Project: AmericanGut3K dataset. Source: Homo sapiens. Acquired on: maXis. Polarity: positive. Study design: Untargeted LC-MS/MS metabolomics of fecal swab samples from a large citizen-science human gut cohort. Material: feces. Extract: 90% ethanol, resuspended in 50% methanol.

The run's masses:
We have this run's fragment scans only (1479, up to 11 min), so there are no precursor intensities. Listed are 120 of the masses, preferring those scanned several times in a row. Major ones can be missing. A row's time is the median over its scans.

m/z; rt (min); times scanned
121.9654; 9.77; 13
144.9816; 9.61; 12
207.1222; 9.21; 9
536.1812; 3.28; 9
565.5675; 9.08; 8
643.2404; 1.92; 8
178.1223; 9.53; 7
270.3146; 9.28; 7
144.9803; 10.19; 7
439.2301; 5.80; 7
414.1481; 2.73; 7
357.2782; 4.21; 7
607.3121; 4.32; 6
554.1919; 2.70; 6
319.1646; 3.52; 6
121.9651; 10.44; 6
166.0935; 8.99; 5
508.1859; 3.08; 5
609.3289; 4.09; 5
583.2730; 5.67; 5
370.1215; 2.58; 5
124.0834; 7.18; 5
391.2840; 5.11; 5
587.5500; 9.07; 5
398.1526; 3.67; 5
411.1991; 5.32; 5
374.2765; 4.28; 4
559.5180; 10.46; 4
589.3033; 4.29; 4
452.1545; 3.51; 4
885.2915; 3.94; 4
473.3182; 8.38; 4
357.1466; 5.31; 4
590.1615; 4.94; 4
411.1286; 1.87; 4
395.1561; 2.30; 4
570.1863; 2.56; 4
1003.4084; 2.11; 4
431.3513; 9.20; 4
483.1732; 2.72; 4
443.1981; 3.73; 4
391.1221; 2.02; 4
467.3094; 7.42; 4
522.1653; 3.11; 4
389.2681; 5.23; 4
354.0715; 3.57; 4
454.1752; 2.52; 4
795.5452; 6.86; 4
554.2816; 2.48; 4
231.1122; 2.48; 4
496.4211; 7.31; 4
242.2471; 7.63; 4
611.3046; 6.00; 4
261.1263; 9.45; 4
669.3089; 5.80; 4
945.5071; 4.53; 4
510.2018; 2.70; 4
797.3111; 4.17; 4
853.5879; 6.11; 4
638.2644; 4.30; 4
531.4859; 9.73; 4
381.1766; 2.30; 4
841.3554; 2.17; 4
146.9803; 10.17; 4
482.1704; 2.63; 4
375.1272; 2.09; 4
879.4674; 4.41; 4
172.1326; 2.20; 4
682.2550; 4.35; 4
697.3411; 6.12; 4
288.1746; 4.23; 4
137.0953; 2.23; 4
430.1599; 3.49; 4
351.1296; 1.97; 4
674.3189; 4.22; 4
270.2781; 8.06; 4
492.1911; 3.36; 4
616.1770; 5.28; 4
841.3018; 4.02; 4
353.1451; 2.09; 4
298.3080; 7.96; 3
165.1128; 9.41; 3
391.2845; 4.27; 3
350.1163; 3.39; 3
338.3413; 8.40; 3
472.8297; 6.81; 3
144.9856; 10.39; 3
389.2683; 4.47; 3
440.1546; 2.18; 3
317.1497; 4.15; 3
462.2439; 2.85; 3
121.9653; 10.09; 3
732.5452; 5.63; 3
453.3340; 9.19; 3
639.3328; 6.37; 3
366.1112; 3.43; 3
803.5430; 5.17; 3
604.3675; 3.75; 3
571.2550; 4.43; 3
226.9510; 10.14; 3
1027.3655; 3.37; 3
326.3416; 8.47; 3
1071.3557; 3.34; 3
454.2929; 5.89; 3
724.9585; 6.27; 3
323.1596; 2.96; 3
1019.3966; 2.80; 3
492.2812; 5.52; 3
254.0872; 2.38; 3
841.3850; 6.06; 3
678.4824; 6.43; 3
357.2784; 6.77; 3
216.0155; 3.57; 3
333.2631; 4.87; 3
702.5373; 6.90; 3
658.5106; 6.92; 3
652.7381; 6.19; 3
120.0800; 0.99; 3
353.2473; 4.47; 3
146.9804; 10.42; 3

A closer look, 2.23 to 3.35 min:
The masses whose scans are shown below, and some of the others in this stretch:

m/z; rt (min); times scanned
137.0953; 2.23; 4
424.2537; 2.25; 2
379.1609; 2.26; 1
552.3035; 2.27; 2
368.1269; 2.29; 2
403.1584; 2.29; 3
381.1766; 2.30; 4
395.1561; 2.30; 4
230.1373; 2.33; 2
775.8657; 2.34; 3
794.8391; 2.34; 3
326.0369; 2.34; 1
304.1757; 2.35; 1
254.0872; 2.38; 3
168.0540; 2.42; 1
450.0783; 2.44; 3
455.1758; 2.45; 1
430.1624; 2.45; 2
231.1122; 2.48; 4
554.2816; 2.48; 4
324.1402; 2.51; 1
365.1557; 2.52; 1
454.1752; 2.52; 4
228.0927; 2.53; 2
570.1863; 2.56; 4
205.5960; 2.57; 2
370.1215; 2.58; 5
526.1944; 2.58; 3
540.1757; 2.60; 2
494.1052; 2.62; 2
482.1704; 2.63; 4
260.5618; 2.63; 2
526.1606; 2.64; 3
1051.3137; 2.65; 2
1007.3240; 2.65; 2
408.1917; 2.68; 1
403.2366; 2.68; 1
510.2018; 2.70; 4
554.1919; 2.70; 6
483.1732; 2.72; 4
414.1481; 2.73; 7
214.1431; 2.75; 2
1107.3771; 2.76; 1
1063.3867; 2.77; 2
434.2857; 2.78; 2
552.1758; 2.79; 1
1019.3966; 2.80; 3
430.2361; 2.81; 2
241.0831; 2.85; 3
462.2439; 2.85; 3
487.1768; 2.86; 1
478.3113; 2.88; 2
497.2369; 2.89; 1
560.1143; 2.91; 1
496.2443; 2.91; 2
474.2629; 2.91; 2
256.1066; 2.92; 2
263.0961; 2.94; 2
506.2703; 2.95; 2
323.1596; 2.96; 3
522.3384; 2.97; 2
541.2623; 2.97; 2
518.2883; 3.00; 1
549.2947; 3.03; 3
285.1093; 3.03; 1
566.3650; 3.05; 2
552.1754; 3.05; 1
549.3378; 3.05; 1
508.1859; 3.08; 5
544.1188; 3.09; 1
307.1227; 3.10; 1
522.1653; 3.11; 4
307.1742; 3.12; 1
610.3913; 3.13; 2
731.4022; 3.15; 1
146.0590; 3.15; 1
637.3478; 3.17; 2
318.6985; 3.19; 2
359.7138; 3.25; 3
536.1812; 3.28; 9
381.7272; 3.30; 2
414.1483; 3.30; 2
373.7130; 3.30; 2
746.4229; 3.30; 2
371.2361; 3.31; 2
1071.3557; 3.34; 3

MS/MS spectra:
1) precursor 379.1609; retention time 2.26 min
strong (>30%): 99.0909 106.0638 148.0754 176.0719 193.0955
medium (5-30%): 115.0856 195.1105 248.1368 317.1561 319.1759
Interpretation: Tentative composition C17H23N4O6+. Confidence 0.81.
Peak formulas, by exact mass: m/z 99.0909 C5H11N2+; m/z 115.0856 C5H11N2O+; m/z 148.0754 C9H10NO+; m/z 193.0955 C10H13N2O2+

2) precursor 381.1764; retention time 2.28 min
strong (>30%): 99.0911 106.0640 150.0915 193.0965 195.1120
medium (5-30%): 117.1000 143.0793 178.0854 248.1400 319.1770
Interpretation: Ion C17H25N4O6+, likely [M+H]+ of C17H24N4O6; structure open. This scan alone may not settle the call. Confidence 0.89.
Peak formulas, by exact mass: m/z 99.0911 C5H11N2+; m/z 106.0640 C7H8N+; m/z 150.0915 C9H12NO+; m/z 178.0854 C10H12NO2+; m/z 193.0965 C10H13N2O2+; m/z 195.1120 C10H15N2O2+; m/z 319.1770 C16H23N4O3+ loss of CH2O3
Chance of each structure for C17H24N4O6 [M+H]+: O=C1CCC(C(=O)NCC(=O)N2CCCC2C(=O)N2CCCC2C(=O)O)N1 (in silico) (0.15); other (0.85)

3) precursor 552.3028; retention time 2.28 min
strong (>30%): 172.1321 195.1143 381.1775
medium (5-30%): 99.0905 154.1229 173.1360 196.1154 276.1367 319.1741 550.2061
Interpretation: Small ions: 154.1229 C9H16NO+, 99.0905 C5H11N2+. Formula: undetermined. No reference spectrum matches.

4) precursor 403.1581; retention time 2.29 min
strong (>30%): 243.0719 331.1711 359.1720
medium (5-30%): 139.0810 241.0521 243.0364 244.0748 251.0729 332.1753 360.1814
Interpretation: Comes out with scan 2, and the two masses fit one molecule, C17H24N4O6, as [M+H]+ there and [M+Na]+ here. That would make the ion C17H24N4NaO6+.

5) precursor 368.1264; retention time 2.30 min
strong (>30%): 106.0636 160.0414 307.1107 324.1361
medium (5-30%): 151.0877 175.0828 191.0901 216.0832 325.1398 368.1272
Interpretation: Ion C16H22N3O5S+, likely [M+H]+ of C16H21N3O5S; structure open. Confidence 0.92.
Peak formulas, by exact mass: m/z 160.0414 C6H10NO2S+; m/z 191.0901 C8H15O5+; m/z 216.0832 C13H14NS+; m/z 307.1107 C15H19N2O3S+ loss of CH3NO2; m/z 324.1361 C15H22N3O3S+ loss of CO2
Chance of each structure for C16H21N3O5S [M+H]+: CC1(C)SC(C(NC(=O)C(N)c2ccccc2)C(=O)O)NC1C(=O)O (0.51); other (0.49)

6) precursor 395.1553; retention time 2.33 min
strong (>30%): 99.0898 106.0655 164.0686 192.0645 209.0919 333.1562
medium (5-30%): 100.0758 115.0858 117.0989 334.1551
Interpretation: Small ions: 115.0858 C5H11N2O+, 106.0655 C7H8N+, 100.0758 C5H10NO+. Formula: undetermined. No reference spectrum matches.

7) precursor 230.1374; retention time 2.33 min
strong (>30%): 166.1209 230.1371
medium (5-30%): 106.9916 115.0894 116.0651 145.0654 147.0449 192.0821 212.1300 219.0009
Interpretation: Tentative composition C11H20NO4+.

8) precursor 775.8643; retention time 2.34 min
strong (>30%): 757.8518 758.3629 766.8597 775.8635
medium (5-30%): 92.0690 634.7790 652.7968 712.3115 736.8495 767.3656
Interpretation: Losses from the precursor: H2O to 757.8518. Formula: undetermined. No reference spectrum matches.

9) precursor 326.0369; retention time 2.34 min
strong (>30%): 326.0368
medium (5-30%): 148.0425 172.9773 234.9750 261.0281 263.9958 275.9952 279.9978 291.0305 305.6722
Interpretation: Tentative composition C11H12N5O3S2+. This scan alone may not settle the call.

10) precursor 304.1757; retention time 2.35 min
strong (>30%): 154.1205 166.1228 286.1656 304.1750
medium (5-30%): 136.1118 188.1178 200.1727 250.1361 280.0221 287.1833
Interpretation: Ion formula C14H26NO6+; adduct and structure open. This scan alone may not settle the call.

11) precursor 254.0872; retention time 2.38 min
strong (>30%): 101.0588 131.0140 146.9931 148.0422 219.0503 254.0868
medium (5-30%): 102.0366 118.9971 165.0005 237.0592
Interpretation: Losses from the precursor: NH3 to 237.0592, H2O + NH3 to 219.0503. Formula: undetermined. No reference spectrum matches.

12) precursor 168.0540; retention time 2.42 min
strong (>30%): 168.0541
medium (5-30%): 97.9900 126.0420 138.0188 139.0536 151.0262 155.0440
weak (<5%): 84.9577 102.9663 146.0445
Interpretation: Losses from the precursor: NH3 to 151.0262. Formula: undetermined. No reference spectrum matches.

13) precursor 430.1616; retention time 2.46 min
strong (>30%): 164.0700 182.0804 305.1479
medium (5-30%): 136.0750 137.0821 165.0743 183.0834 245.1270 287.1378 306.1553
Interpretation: Ranked ion formulas (unconfirmed): C21H24N3O7+ 0.25. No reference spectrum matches.

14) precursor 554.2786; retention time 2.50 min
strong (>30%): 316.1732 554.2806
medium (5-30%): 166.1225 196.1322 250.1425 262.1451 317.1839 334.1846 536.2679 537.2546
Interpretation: Losses from the precursor: H2O to 536.2679. Formula: undetermined. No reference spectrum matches.

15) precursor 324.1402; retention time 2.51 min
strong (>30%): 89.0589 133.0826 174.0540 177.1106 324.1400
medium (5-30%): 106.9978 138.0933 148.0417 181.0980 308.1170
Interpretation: Small ions: 89.0589 C4H9O2+. Commonly read as 89.0589 (polyethylene glycol unit), though other structures fit. Formula: undetermined. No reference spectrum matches.

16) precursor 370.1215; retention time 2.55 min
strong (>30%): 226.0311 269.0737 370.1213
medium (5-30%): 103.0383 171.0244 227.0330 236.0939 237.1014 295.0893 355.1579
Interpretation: Ion C19H20N3O3S+, likely [M+H]+ of C19H19N3O3S; structure open. Confidence 0.94.
Peak formulas, by exact mass: m/z 103.0383 C4H7O3+; m/z 226.0311 C13H8NOS+; m/z 236.0939 C15H12N2O+•; m/z 237.1014 C15H13N2O+; m/z 269.0737 C15H13N2OS+; m/z 295.0893 C17H15N2OS+ loss of C2H5NO2; m/z 370.1213 precursor
Chance of each structure for C19H19N3O3S [M+H]+: O=C(O)CN1CCN(C2=Nc3ccc(O)cc3Sc3ccccc32)CC1 (in silico) (0.20); other (0.80)

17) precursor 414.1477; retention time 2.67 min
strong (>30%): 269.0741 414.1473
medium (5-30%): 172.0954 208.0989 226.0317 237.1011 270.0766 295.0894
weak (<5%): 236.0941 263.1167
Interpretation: Ion C21H24N3O4S+, likely [M+H]+ of C21H23N3O4S; structure open. Confidence 0.97. Likely class: Benzothiazepines.
Peak formulas, by exact mass: m/z 172.0954 C8H14NO3+; m/z 226.0317 C13H8NOS+; m/z 236.0941 C9H18NO4S+; m/z 237.1011 C15H13N2O+; m/z 263.1167 C17H15N2O+; m/z 269.0741 C15H13N2OS+; m/z 295.0894 C17H15N2OS+; m/z 414.1473 precursor
Chance of each structure for C21H23N3O4S [M+H]+: O=C(O)COCCN1CCN(C2=Nc3ccc(O)cc3Sc3ccccc32)CC1 (in silico) (0.17); other (0.83)

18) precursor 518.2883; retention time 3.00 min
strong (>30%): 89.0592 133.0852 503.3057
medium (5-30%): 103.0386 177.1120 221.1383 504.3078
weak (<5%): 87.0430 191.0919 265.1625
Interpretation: Small ions: 103.0386 C4H7O3+, 89.0592 C4H9O2+. Commonly read as 89.0592 (polyethylene glycol unit), though other structures fit. Formula: undetermined. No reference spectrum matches.

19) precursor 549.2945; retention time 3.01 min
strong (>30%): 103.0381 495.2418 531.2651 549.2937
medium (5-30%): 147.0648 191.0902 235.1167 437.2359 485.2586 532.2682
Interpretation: Small ions: 103.0381 C4H7O3+. Formula: undetermined. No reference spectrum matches.

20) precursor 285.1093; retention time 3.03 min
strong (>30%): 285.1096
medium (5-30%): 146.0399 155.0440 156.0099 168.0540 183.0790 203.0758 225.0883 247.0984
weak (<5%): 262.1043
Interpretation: Tentative composition C15H18NaO4+. This scan alone may not settle the call.

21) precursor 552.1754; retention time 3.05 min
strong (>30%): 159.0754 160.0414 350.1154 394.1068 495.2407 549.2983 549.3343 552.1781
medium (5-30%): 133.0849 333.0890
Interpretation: Small ions: 159.0754 C6H11N2O3+. Formula: undetermined. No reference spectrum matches.

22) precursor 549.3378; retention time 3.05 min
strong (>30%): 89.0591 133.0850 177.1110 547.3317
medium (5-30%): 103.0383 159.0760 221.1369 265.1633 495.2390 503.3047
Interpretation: Small ions: 159.0760 C6H11N2O3+, 103.0383 C4H7O3+, 89.0591 C4H9O2+. Commonly read as 89.0591 (polyethylene glycol unit), though other structures fit. Formula: undetermined. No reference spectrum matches.

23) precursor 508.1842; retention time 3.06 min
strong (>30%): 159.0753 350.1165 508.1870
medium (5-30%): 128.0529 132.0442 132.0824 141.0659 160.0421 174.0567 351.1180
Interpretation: Ion C22H30N5O7S+, likely [M+H]+ of C22H29N5O7S; structure open. Confidence 0.94.
Peak formulas, by exact mass: m/z 128.0529 C6H10NS+; m/z 132.0442 C8H6NO+; m/z 141.0659 C6H9N2O2+; m/z 159.0753 C6H11N2O3+; m/z 160.0421 C6H10NO2S+; m/z 350.1165 C16H20N3O4S+; m/z 508.1870 precursor
Chance of each structure for C22H29N5O7S [M+H]+: CC1(C)SC(CNC(=O)C(NC(=O)N2CCN(CCO)C(=O)C2=O)c2ccccc2)NC1C(=O)O (in silico) (0.11); other (0.89)

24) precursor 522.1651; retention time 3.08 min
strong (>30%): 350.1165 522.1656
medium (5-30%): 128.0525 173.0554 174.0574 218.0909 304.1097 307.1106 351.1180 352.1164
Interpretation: Ion C22H28N5O8S+, likely [M+H]+ of C22H27N5O8S; structure open. Confidence 0.80.
Peak formulas, by exact mass: m/z 128.0525 C6H10NS+; m/z 173.0554 C6H9N2O4+; m/z 174.0574 C7H12NO2S+; m/z 218.0909 C11H12N3O2+; m/z 304.1097 C15H18N3O2S+; m/z 307.1106 C15H19N2O3S+; m/z 350.1165 C16H20N3O4S+; m/z 522.1656 precursor
Chance of each structure for C22H27N5O8S [M+H]+: CC1(C)SC(CNC(=O)C(NC(=O)N2CCN(CC(=O)O)C(=O)C2=O)c2ccccc2)NC1C(=O)O (in silico) (0.19); other (0.81)

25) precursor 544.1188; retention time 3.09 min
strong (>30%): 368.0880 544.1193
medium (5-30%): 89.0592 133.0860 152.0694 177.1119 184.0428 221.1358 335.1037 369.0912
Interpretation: [M+H]+ of C22H23F2N3O9S; a weak lead is COc1ccnc(CSc2nc3cc(OC(F)F)ccc3n2C2OC(C(=O)O)C(O)C(O)C2O)c1OC or something close to it. Confidence 0.51.
Peak formulas, by exact mass: m/z 89.0592 C4H9O2+; m/z 133.0860 C6H13O3+; m/z 152.0694 C8H10NO2+; m/z 177.1119 C8H17O4+; m/z 544.1193 precursor
Chance of each structure for C22H23F2N3O9S [M+H]+: COc1ccnc(CSc2nc3cc(OC(F)F)ccc3n2C2OC(C(=O)O)C(O)C(O)C2O)c1OC (0.35); COc1ccnc(CSc2nc3ccc(OC(F)F)cc3n2C2OC(C(=O)O)C(O)C(O)C2O)c1OC (in silico) (0.05); other (0.60)

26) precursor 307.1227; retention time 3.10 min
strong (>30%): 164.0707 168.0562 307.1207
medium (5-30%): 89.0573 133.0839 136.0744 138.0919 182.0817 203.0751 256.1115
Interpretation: Small ions: 138.0919 C8H12NO+. Formula: undetermined. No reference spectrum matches.

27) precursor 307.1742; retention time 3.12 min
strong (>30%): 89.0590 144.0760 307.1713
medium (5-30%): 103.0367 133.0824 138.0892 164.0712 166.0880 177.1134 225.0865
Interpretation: Small ions: 144.0760 C5H10N3O2+, 89.0590 C4H9O2+. Commonly read as 89.0590 (polyethylene glycol unit), though other structures fit. Formula: undetermined. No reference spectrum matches.

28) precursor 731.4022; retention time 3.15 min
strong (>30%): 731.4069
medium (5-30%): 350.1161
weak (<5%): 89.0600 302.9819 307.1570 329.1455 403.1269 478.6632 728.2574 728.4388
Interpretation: Tentative composition C31H64NaO17+. This ion alone may not settle the call.

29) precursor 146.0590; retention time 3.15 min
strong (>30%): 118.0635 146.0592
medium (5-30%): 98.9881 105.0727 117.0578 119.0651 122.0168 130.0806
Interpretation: Tentative composition C9H8NO+. This scan alone may not settle the call.

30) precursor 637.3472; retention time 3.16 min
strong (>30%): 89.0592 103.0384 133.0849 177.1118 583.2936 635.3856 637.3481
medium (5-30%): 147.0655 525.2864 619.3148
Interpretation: Small ions: 103.0384 C4H7O3+, 89.0592 C4H9O2+. Commonly read as 89.0592 (polyethylene glycol unit), though other structures fit. Formula: undetermined. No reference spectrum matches.

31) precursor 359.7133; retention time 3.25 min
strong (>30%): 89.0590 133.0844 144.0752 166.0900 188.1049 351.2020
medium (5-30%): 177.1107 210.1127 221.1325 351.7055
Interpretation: Small ions: 89.0590 C4H9O2+. Commonly read as 89.0590 (polyethylene glycol unit), though other structures fit. Formula: undetermined. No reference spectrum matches.

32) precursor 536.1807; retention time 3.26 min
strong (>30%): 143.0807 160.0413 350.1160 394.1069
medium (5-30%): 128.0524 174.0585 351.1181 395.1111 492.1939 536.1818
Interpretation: [M+H]+ of C23H29N5O8S; probably CCN1CCN(C(=O)NC(C(=O)NC(C(=O)O)C2NC(C(=O)O)C(C)(C)S2)c2ccccc2)C(=O)C1=O or a near isomer. Confidence 0.75.
Peak formulas, by exact mass: m/z 128.0524 C6H10NS+; m/z 143.0807 C6H11N2O2+; m/z 174.0585 C7H12NO2S+; m/z 350.1160 C16H20N3O4S+; m/z 394.1069 C17H20N3O6S+; m/z 536.1818 precursor

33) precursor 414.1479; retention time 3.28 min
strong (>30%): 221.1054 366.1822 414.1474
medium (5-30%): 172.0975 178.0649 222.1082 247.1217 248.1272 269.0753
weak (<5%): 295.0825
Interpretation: Ion C21H24N3O4S+, likely [M+H]+ of C21H23N3O4S; structure open. Confidence 0.92.
Peak formulas, by exact mass: m/z 172.0975 C8H14NO3+; m/z 221.1054 C12H15NO3+•; m/z 247.1217 C17H15N2+; m/z 269.0753 C15H13N2OS+; m/z 366.1822 C21H24N3O3+ loss of OS; m/z 414.1474 precursor
Chance of each structure for C21H23N3O4S [M+H]+: O=C(O)COCCN1CCN(C2=Nc3ccccc3S(=O)c3ccccc32)CC1 (in silico) (0.20); other (0.80)

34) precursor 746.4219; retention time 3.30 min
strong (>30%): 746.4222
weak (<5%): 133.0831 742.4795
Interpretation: Tentative composition C32H66NaO17+. The selected precursor is its M+1 isotope peak.

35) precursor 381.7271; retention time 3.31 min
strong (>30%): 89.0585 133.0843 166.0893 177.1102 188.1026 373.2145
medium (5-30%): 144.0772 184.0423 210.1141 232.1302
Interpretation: Small ions: 89.0585 C4H9O2+. Commonly read as 89.0585 (polyethylene glycol unit), though other structures fit. Formula: undetermined. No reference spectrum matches.

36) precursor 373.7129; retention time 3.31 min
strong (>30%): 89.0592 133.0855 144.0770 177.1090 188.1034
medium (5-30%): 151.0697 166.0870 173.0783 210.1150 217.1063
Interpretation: Small ions: 166.0870 C9H12NO2+, 89.0592 C4H9O2+. Commonly read as 89.0592 (polyethylene glycol unit), though other structures fit. Formula: undetermined. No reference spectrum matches.

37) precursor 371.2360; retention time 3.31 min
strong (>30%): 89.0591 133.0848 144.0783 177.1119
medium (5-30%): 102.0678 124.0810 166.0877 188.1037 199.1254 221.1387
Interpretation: Small ions: 89.0591 C4H9O2+. Commonly read as 89.0591 (polyethylene glycol unit), though other structures fit. Formula: undetermined. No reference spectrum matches.

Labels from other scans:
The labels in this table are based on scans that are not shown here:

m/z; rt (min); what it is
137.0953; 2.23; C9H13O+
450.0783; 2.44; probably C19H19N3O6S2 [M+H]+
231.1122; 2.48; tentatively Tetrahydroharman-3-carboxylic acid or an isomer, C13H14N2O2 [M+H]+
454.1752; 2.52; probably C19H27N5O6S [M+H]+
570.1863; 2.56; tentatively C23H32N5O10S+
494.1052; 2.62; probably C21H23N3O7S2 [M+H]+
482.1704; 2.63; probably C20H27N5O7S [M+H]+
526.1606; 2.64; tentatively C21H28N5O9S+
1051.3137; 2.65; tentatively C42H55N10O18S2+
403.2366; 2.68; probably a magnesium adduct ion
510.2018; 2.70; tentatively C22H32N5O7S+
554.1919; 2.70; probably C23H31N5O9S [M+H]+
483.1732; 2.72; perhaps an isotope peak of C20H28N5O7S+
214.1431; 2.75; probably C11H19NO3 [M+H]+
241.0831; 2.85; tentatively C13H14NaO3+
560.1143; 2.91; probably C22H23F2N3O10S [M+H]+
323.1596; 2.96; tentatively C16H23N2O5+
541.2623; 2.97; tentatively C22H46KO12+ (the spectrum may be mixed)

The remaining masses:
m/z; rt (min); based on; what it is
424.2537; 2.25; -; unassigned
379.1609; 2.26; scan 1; tentatively C17H23N4O6+
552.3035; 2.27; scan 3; unassigned
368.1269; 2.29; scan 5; probably C16H21N3O5S [M+H]+
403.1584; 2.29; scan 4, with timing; probably [M+Na]+ of the molecule that gives 381.1766 (C17H24N4O6)
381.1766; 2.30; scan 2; probably C17H24N4O6 [M+H]+
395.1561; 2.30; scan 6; unassigned
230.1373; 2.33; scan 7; tentatively C11H20NO4+
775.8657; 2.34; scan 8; unassigned
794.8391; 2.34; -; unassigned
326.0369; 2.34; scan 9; tentatively C11H12N5O3S2+
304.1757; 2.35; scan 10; probably C14H26NO6+
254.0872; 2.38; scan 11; unassigned
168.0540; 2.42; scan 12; unassigned
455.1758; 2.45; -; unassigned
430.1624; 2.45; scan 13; unassigned
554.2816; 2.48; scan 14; unassigned
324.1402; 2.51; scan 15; unassigned
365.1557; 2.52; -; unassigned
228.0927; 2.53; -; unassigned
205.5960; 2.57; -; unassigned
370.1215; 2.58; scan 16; probably C19H19N3O3S [M+H]+
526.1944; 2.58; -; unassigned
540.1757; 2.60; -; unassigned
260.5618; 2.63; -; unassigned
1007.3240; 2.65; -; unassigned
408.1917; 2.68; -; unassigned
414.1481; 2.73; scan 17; probably C21H23N3O4S [M+H]+
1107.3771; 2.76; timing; probably [2M+H]+ of the molecule that gives 554.1919 (C23H31N5O9S)
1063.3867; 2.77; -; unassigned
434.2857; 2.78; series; probably a PEG-type polymer or detergent, in a series with steps of C2H4O
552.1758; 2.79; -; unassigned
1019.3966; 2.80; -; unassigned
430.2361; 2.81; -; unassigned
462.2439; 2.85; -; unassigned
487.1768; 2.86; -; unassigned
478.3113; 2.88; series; probably a PEG-type polymer or detergent, in a series with steps of C2H4O
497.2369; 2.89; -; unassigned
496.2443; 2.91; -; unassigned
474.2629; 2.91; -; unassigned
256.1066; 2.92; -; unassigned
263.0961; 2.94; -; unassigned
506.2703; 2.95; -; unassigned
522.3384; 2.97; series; probably a PEG-type polymer or detergent, in a series with steps of C2H4O
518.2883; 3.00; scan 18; unassigned
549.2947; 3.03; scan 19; unassigned
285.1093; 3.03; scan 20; tentatively C15H18NaO4+
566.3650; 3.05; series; probably a PEG-type polymer or detergent, in a series with steps of C2H4O
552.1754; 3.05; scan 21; unassigned
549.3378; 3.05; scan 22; unassigned
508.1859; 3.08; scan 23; probably C22H29N5O7S [M+H]+
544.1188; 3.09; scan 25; tentatively COc1ccnc(CSc2nc3cc(OC(F)F)ccc3n2C2OC(C(=O)O)C(O)C(O)C2O)c1OC or an isomer, C22H23F2N3O9S [M+H]+
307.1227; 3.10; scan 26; unassigned
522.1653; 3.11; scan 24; probably C22H27N5O8S [M+H]+
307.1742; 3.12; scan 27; unassigned
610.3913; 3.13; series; probably a PEG-type polymer or detergent, in a series with steps of C2H4O
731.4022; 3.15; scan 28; tentatively C31H64NaO17+
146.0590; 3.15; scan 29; tentatively C9H8NO+
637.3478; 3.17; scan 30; unassigned
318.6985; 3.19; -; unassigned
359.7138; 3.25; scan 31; unassigned
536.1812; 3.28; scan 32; likely CCN1CCN(C(=O)NC(C(=O)NC(C(=O)O)C2NC(C(=O)O)C(C)(C)S2)c2ccccc2)C(=O)C1=O or an isomer, C23H29N5O8S [M+H]+
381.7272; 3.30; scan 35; unassigned
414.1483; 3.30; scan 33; probably C21H23N3O4S [M+H]+
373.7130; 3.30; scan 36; unassigned
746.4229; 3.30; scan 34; perhaps an isotope peak of C32H66NaO17+
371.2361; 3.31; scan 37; unassigned
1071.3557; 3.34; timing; probably [2M+H]+ of the molecule that gives 536.1812 (C23H29N5O8S)

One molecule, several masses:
- At 2.30 min, 2 masses probably come from one molecule, C17H24N4O6: 381.1766 [M+H]+ and 403.1584 [M+Na]+.
- At 2.70 min, 2 masses probably come from one molecule, C23H31N5O9S: 554.1919 [M+H]+ and 1107.3771 [2M+H]+.
- At 3.28 min, 2 masses probably come from one molecule, likely CCN1CCN(C(=O)NC(C(=O)NC(C(=O)O)C2NC(C(=O)O)C(C)(C)S2)c2ccccc2)C(=O)C1=O or an isomer (C23H29N5O8S): 536.1812 [M+H]+ and 1071.3557 [2M+H]+.